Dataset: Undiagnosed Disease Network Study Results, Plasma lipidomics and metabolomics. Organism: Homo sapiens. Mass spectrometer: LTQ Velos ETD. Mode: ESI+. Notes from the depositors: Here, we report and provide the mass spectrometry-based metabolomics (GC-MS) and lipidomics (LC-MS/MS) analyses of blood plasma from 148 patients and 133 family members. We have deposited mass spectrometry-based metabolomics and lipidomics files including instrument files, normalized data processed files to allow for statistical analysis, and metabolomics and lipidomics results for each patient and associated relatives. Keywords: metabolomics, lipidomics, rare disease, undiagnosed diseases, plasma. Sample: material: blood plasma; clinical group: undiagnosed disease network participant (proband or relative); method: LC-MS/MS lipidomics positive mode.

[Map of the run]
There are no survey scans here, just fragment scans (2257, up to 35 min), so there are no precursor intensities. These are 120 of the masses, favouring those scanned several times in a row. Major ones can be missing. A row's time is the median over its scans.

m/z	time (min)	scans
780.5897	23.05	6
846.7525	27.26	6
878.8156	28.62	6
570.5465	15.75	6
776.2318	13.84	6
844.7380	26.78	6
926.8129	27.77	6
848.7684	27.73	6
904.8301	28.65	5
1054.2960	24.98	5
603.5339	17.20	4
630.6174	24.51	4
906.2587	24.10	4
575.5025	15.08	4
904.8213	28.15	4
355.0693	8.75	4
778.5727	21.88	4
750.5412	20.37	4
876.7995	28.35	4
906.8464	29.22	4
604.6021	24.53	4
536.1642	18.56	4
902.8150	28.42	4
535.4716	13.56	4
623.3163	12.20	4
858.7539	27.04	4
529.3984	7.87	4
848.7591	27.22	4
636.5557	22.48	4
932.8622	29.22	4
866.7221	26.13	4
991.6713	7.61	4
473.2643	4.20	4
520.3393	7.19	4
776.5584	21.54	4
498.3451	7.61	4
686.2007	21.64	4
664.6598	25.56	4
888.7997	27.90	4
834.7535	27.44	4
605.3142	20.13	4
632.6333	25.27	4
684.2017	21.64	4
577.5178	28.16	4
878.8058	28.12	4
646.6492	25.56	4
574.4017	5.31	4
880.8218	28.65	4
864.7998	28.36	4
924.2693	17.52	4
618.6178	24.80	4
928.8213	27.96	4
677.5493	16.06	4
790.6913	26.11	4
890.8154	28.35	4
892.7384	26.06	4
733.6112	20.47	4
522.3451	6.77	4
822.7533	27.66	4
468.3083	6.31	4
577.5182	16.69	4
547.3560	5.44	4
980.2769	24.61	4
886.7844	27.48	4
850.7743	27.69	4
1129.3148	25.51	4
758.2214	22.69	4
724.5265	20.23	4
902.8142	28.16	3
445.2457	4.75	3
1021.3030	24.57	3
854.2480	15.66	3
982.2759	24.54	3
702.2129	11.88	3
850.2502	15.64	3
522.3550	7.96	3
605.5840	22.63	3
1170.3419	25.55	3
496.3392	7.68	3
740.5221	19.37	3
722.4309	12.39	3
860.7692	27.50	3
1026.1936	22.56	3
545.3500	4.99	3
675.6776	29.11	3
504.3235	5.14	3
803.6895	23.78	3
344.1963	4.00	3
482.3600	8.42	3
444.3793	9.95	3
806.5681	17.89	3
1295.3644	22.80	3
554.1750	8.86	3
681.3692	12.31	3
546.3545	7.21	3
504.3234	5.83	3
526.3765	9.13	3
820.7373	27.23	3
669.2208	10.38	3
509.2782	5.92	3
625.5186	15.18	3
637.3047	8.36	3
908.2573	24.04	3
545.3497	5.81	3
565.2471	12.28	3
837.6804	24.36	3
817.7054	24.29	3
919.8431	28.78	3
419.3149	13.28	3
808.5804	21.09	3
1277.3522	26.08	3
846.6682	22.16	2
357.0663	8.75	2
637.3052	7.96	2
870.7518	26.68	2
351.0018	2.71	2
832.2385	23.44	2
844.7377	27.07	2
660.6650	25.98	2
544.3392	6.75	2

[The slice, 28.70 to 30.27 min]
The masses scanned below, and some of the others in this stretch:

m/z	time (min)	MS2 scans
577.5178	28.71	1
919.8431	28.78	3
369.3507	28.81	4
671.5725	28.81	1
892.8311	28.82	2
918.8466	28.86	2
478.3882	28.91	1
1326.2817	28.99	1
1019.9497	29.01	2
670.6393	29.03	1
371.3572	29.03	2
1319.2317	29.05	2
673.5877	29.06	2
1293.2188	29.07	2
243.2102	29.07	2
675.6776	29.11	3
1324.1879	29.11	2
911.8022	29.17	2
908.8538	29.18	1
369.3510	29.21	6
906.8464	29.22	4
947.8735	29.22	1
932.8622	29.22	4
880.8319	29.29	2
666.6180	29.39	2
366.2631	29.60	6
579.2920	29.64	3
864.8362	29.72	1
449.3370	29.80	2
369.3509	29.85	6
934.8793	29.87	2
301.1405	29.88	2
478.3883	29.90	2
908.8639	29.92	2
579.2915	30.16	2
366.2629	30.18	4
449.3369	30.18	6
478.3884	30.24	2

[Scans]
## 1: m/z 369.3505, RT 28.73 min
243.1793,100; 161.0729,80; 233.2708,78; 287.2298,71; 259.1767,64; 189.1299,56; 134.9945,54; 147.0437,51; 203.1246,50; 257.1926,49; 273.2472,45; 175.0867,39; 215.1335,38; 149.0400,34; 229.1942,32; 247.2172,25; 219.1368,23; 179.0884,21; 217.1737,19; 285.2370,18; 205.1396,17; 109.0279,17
The ion is C27H45+. This scan alone may not settle the call. Much of the strong signal is not assigned to this ion.

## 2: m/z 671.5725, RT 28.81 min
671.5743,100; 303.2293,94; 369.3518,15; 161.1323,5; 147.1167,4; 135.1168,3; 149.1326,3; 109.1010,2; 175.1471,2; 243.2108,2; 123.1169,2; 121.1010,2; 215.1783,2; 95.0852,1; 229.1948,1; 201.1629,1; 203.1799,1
A weak lead: CE 18:2, C45H76O2, [M+Na]+.
Fragment ions: 147.1167: C11H15+ | 161.1323: C12H17+ | 303.2293: C18H32NaO2+ | 369.3518: C27H45+ | 671.5743: C45H76NaO2+ precursor

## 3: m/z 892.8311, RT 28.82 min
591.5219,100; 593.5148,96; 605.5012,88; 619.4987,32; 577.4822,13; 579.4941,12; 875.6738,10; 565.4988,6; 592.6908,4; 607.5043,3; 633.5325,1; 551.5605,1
The ion is C56H110NO6+. Likely class: Glycerolipids. This scan alone may not settle the call.
Fragment ions: 591.5219: C37H69NO4+• | 593.5148: C37H69O5+

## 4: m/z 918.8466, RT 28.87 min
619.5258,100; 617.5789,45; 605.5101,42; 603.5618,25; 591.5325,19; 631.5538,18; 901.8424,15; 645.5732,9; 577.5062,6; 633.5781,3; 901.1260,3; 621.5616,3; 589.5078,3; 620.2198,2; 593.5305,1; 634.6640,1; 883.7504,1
Tentative composition C58H112NO6+. This scan alone may not settle the call.

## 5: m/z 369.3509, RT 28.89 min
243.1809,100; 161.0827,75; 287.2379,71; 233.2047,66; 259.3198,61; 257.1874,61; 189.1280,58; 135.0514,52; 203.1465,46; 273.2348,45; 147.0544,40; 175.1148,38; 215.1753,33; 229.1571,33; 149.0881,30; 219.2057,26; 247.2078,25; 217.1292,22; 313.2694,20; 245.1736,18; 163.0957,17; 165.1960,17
The ion is C27H45+. This scan alone may not settle the call. Much of the strong signal is not assigned to this ion.

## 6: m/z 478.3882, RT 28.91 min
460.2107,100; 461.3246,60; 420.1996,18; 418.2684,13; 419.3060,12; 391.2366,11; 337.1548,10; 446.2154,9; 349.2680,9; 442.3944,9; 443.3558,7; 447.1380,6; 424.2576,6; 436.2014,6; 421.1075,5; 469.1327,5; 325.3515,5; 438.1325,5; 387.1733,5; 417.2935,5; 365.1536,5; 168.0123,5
Tentative composition C29H52NO4+. This scan alone may not settle the call. Much of the strong signal is not assigned to this ion.

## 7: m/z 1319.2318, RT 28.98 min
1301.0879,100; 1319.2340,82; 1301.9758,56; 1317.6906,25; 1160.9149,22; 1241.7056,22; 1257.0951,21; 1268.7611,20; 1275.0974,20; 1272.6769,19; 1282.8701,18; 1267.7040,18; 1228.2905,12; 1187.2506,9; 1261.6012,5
Tentative composition C90H160NO4+. This ion alone may not settle the call. Much of the strong signal is not assigned to this ion.

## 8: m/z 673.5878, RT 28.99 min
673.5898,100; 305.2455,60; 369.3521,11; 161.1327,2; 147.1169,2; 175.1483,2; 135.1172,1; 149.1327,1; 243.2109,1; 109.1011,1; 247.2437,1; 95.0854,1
Ion C45H78NaO2+, likely [M+Na]+ of C45H78O2; structure open.
Fragment ions: 305.2455: C18H34NaO2+ | 369.3521: C27H45+ | 673.5898: C45H78NaO2+ precursor

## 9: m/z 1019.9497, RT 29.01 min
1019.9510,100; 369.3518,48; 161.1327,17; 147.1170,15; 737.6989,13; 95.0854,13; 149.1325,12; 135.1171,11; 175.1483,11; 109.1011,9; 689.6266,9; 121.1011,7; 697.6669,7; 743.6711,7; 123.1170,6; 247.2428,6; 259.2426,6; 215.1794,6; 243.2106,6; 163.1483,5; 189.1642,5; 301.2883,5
Ion C72H123O2+, likely [M+H]+ of C72H122O2; structure open. This scan alone may not settle the call.
Fragment ions: 95.0854: C7H11+ | 109.1011: C8H13+ | 121.1011: C9H13+ | 123.1170: C9H15+ | 135.1171: C10H15+ | 147.1170: C11H15+ | 149.1325: C11H17+ | 161.1327: C12H17+ | 163.1483: C12H19+ | 175.1483: C13H19+ | 189.1642: C14H21+ | 215.1794: C16H23+ | 243.2106: C18H27+ | 247.2428: C18H31+ | 259.2426: C19H31+ | 301.2883: C22H37+ | 369.3518: C27H45+ | 697.6669: C51H85+ | 737.6989: C54H89+ | 743.6711: C52H87O2+ | 1019.9510: C72H123O2+ precursor
Chance of each structure for C72H122O2 [M+H]+: CC(C)CCCC(C)C1CCC2C3CC=C4CC(CCCCCCCCC=CCCCCCCCC(=O)OC5CCC6(C)C(=CCC7C6CCC6(C)C(C(C)CCCC(C)C)CCC76)C5)CCC4(C)C3CCC12C: 0.25 | none of these: 0.75

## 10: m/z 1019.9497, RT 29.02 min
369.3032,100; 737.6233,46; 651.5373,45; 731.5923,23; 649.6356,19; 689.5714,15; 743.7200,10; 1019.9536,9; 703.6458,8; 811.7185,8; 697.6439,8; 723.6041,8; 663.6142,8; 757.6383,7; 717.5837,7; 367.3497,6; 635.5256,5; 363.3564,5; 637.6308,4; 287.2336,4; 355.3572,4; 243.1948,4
Tentative composition C72H123O2+. This scan alone may not settle the call. Much of the strong signal is not assigned to this ion.

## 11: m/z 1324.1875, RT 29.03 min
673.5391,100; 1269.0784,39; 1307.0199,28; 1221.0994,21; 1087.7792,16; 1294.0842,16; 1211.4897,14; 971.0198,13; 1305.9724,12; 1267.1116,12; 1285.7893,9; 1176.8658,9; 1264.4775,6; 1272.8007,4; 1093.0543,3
Tentative composition C90H156NaO4+. This ion alone may not settle the call.

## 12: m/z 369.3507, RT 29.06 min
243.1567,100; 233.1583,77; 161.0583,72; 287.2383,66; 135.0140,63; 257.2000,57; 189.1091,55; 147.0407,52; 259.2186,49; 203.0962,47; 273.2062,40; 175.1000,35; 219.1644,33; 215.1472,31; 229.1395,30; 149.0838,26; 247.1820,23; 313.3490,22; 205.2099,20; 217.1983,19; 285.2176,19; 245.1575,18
The ion is C27H45+. This scan alone may not settle the call. Much of the strong signal is not assigned to this ion.

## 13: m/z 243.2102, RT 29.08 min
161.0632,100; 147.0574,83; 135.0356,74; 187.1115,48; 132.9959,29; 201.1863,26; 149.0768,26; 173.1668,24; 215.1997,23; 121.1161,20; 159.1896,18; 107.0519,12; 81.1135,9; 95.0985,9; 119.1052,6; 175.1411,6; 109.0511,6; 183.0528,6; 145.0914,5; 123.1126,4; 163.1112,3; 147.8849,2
The ion is C18H27+. This scan alone may not settle the call. Much of the strong signal is not assigned to this ion.

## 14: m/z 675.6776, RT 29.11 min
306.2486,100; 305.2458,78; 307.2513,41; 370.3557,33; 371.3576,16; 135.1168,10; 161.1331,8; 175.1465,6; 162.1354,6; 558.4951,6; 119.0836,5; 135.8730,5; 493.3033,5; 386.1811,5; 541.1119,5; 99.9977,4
By mass alone: 161.1331 C12H17+, 135.1168 C10H15+.

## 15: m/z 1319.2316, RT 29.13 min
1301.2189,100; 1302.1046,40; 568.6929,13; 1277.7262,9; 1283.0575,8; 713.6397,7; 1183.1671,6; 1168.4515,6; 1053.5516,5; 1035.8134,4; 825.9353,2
The ion is C90H160NO4+. This ion alone may not settle the call.

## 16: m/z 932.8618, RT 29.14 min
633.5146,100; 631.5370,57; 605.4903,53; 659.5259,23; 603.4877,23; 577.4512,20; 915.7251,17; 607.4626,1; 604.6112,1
Tentative composition C59H114NO6+. Much of the strong signal is not assigned to this ion.

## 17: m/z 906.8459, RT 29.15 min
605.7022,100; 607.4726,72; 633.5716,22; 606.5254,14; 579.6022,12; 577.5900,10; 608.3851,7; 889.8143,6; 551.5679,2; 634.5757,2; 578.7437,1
Tentative composition C57H112NO6+.

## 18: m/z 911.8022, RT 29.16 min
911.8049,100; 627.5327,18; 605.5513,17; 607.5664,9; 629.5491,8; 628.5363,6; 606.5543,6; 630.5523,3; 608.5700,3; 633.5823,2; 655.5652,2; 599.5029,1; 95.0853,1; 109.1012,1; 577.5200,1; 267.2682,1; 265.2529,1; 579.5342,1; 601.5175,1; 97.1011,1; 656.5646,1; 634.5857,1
Ion C57H108NaO6+, likely [M+Na]+ of C57H108O6; structure open.
Fragment ions: 95.0853: C7H11+ | 97.1011: C7H13+ | 109.1012: C8H13+ | 265.2529: C18H33O+ | 267.2682: C18H35O+ | 577.5200: C37H69O4+ | 599.5029: C37H68NaO4+ | 605.5513: C39H73O4+ | 607.5664: C39H75O4+ | 627.5327: C39H72NaO4+ | 633.5823: C41H77O4+ | 655.5652: C41H76NaO4+ | 911.8049: C57H108NaO6+ precursor

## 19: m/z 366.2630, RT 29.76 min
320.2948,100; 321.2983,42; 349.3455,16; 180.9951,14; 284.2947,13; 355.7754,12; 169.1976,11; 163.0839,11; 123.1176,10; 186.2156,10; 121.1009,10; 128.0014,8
Tentative composition C21H36NO4+. This scan alone may not settle the call.

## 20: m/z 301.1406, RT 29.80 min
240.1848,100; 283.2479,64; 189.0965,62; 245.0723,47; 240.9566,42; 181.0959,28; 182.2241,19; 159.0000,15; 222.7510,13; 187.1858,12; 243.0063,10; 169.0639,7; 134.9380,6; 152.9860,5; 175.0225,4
Tentative composition C16H22NaO4+. This scan alone may not settle the call. Much of the strong signal is not assigned to this ion.

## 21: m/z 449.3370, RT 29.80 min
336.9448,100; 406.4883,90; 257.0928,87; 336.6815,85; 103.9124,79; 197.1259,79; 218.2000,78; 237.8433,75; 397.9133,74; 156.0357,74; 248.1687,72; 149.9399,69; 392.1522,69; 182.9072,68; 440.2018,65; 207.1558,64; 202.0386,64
Tentative composition C26H45N2O4+. This scan alone may not settle the call.

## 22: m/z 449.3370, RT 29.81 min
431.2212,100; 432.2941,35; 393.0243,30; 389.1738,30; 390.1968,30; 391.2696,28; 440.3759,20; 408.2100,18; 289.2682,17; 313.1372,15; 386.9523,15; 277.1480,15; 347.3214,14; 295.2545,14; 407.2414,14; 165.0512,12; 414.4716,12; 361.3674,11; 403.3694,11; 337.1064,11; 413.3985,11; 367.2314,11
Tentative composition C26H45N2O4+. This scan alone may not settle the call. Much of the strong signal is not assigned to this ion.

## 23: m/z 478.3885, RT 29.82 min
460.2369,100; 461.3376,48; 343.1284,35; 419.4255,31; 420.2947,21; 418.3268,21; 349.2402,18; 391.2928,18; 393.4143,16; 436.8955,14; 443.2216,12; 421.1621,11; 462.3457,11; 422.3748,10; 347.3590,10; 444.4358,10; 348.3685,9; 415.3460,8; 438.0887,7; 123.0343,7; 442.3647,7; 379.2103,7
Tentative composition C29H52NO4+. Much of the strong signal is not assigned to this ion.

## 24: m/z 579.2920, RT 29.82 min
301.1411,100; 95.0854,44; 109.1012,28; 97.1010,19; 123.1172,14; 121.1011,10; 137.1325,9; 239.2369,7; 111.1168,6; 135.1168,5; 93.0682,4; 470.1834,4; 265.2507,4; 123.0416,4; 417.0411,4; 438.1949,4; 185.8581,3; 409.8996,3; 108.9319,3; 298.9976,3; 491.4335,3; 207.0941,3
Tentative composition C32H44NaO8+.
Fragment ions: 95.0854: C7H11+ | 97.1010: C7H13+ | 109.1012: C8H13+ | 111.1168: C8H15+ | 121.1011: C9H13+ | 123.0416: C5H8NaO2+ | 123.1172: C9H15+ | 135.1168: C10H15+ | 137.1325: C10H17+ | 239.2369: C16H31O+ | 265.2507: C16H34NaO+ | 301.1411: C16H22NaO4+

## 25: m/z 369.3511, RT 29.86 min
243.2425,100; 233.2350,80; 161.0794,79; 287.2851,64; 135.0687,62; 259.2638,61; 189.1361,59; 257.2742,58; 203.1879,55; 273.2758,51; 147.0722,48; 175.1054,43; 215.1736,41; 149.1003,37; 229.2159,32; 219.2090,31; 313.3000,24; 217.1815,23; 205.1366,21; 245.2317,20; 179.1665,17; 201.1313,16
Tentative composition C27H45+. This scan alone may not settle the call. Much of the strong signal is not assigned to this ion.

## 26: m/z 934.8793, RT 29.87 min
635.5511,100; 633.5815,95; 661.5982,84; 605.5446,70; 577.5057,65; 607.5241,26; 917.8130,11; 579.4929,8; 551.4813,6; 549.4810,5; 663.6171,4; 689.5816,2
Tentative composition C59H116NO6+.

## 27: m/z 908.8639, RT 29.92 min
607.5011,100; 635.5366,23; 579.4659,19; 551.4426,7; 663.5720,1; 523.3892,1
The ion is C57H114NO6+. Much of the strong signal is not assigned to this ion.

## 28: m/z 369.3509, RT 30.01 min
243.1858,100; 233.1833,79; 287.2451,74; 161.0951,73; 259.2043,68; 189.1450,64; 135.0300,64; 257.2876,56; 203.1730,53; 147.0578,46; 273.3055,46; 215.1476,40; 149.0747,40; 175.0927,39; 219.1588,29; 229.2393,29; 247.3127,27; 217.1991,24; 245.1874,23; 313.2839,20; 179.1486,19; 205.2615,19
The ion is C27H45+. This scan alone may not settle the call. Much of the strong signal is not assigned to this ion.

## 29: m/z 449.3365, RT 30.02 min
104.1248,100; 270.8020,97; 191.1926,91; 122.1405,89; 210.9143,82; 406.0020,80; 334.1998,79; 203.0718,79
Tentative composition C26H45N2O4+. This scan alone may not settle the call.

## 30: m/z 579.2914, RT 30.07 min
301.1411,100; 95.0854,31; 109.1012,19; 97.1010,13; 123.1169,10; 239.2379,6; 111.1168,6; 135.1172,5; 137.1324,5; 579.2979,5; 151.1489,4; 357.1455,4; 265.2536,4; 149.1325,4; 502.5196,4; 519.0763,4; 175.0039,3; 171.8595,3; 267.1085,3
Tentative composition C32H44NaO8+.
Fragment ions: 95.0854: C7H11+ | 97.1010: C7H13+ | 109.1012: C8H13+ | 111.1168: C8H15+ | 123.1169: C9H15+ | 135.1172: C10H15+ | 137.1324: C10H17+ | 151.1489: C11H19+ | 239.2379: C16H31O+ | 265.2536: C18H33O+ | 301.1411: C16H22NaO4+ | 357.1455: C22H22NaO3+ | 579.2979: C32H44NaO8+ precursor

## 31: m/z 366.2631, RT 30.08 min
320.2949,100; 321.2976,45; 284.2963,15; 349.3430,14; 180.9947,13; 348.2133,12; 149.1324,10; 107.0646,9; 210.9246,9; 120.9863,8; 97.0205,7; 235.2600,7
Tentative composition C21H36NO4+. This scan alone may not settle the call.

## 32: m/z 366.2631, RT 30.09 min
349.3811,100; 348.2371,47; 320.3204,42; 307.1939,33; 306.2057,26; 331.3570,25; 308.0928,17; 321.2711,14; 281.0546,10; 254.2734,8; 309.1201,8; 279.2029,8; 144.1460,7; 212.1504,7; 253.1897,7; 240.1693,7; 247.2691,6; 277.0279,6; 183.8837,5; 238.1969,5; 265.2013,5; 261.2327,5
Tentative composition C21H36NO4+. Much of the strong signal is not assigned to this ion.

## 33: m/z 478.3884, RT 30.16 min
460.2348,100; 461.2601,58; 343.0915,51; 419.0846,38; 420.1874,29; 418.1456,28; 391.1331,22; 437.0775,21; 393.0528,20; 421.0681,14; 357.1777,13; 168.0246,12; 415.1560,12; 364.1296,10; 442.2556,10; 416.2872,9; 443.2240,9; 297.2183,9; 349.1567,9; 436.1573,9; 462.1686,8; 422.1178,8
Tentative composition C29H52NO4+. Much of the strong signal is not assigned to this ion.

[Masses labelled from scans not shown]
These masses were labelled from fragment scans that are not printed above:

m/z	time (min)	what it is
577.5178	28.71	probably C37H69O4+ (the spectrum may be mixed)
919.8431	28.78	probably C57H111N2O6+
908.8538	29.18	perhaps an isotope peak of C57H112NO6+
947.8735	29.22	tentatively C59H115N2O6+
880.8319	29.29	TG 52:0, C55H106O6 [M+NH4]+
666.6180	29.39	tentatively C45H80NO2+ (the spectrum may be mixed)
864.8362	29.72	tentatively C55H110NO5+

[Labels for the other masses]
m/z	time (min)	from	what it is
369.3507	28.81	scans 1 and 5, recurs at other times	probably C27H45+ (the spectrum may be mixed) (perhaps background, or a peak's tail)
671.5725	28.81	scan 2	tentatively CE 18:2, C45H76O2 [M+Na]+
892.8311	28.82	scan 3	probably C56H110NO6+
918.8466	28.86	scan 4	tentatively C58H112NO6+
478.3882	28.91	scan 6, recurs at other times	tentatively C29H52NO4+ (the spectrum may be mixed) (perhaps background, or a peak's tail)
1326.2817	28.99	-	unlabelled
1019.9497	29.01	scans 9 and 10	probably C72H122O2 [M+H]+
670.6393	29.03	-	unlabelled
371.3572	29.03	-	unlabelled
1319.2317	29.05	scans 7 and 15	tentatively C90H160NO4+ (the spectrum may be mixed)
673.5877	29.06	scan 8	probably C45H78O2 [M+Na]+
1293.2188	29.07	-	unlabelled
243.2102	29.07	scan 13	probably C18H27+ (the spectrum may be mixed)
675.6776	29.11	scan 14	unlabelled
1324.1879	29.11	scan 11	tentatively C90H156NaO4+
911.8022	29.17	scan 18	probably C57H108O6 [M+Na]+
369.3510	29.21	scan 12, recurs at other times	probably C27H45+ (the spectrum may be mixed) (perhaps background, or a peak's tail)
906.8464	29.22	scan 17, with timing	probably [M+NH4]+ of the molecule that gives 911.8022 (C57H108O6)
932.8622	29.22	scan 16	tentatively C59H114NO6+ (the spectrum may be mixed)
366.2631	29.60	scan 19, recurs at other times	tentatively C21H36NO4+ (perhaps background, or a peak's tail)
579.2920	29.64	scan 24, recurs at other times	tentatively C32H44NaO8+ (perhaps background, or a peak's tail)
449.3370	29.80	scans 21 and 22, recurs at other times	tentatively C26H45N2O4+ (perhaps background, or a peak's tail)
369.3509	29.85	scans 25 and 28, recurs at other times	tentatively C27H45+ (the spectrum may be mixed) (perhaps background, or a peak's tail)
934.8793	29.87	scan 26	tentatively C59H116NO6+
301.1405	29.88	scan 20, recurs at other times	tentatively C16H22NaO4+ (the spectrum may be mixed) (perhaps background, or a peak's tail)
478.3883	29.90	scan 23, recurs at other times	tentatively C29H52NO4+ (the spectrum may be mixed) (perhaps background, or a peak's tail)
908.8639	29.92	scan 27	probably C57H114NO6+ (the spectrum may be mixed)
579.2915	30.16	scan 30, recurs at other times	tentatively C32H44NaO8+ (perhaps background, or a peak's tail)
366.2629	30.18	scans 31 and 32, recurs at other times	tentatively C21H36NO4+ (perhaps background, or a peak's tail)
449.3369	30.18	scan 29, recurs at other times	tentatively C26H45N2O4+ (perhaps background, or a peak's tail)
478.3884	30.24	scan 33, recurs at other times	tentatively C29H52NO4+ (the spectrum may be mixed) (perhaps background, or a peak's tail)

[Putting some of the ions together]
- At 29.17 min, 2 masses probably come from one molecule, C57H108O6: 911.8022 [M+Na]+ and 906.8464 [M+NH4]+.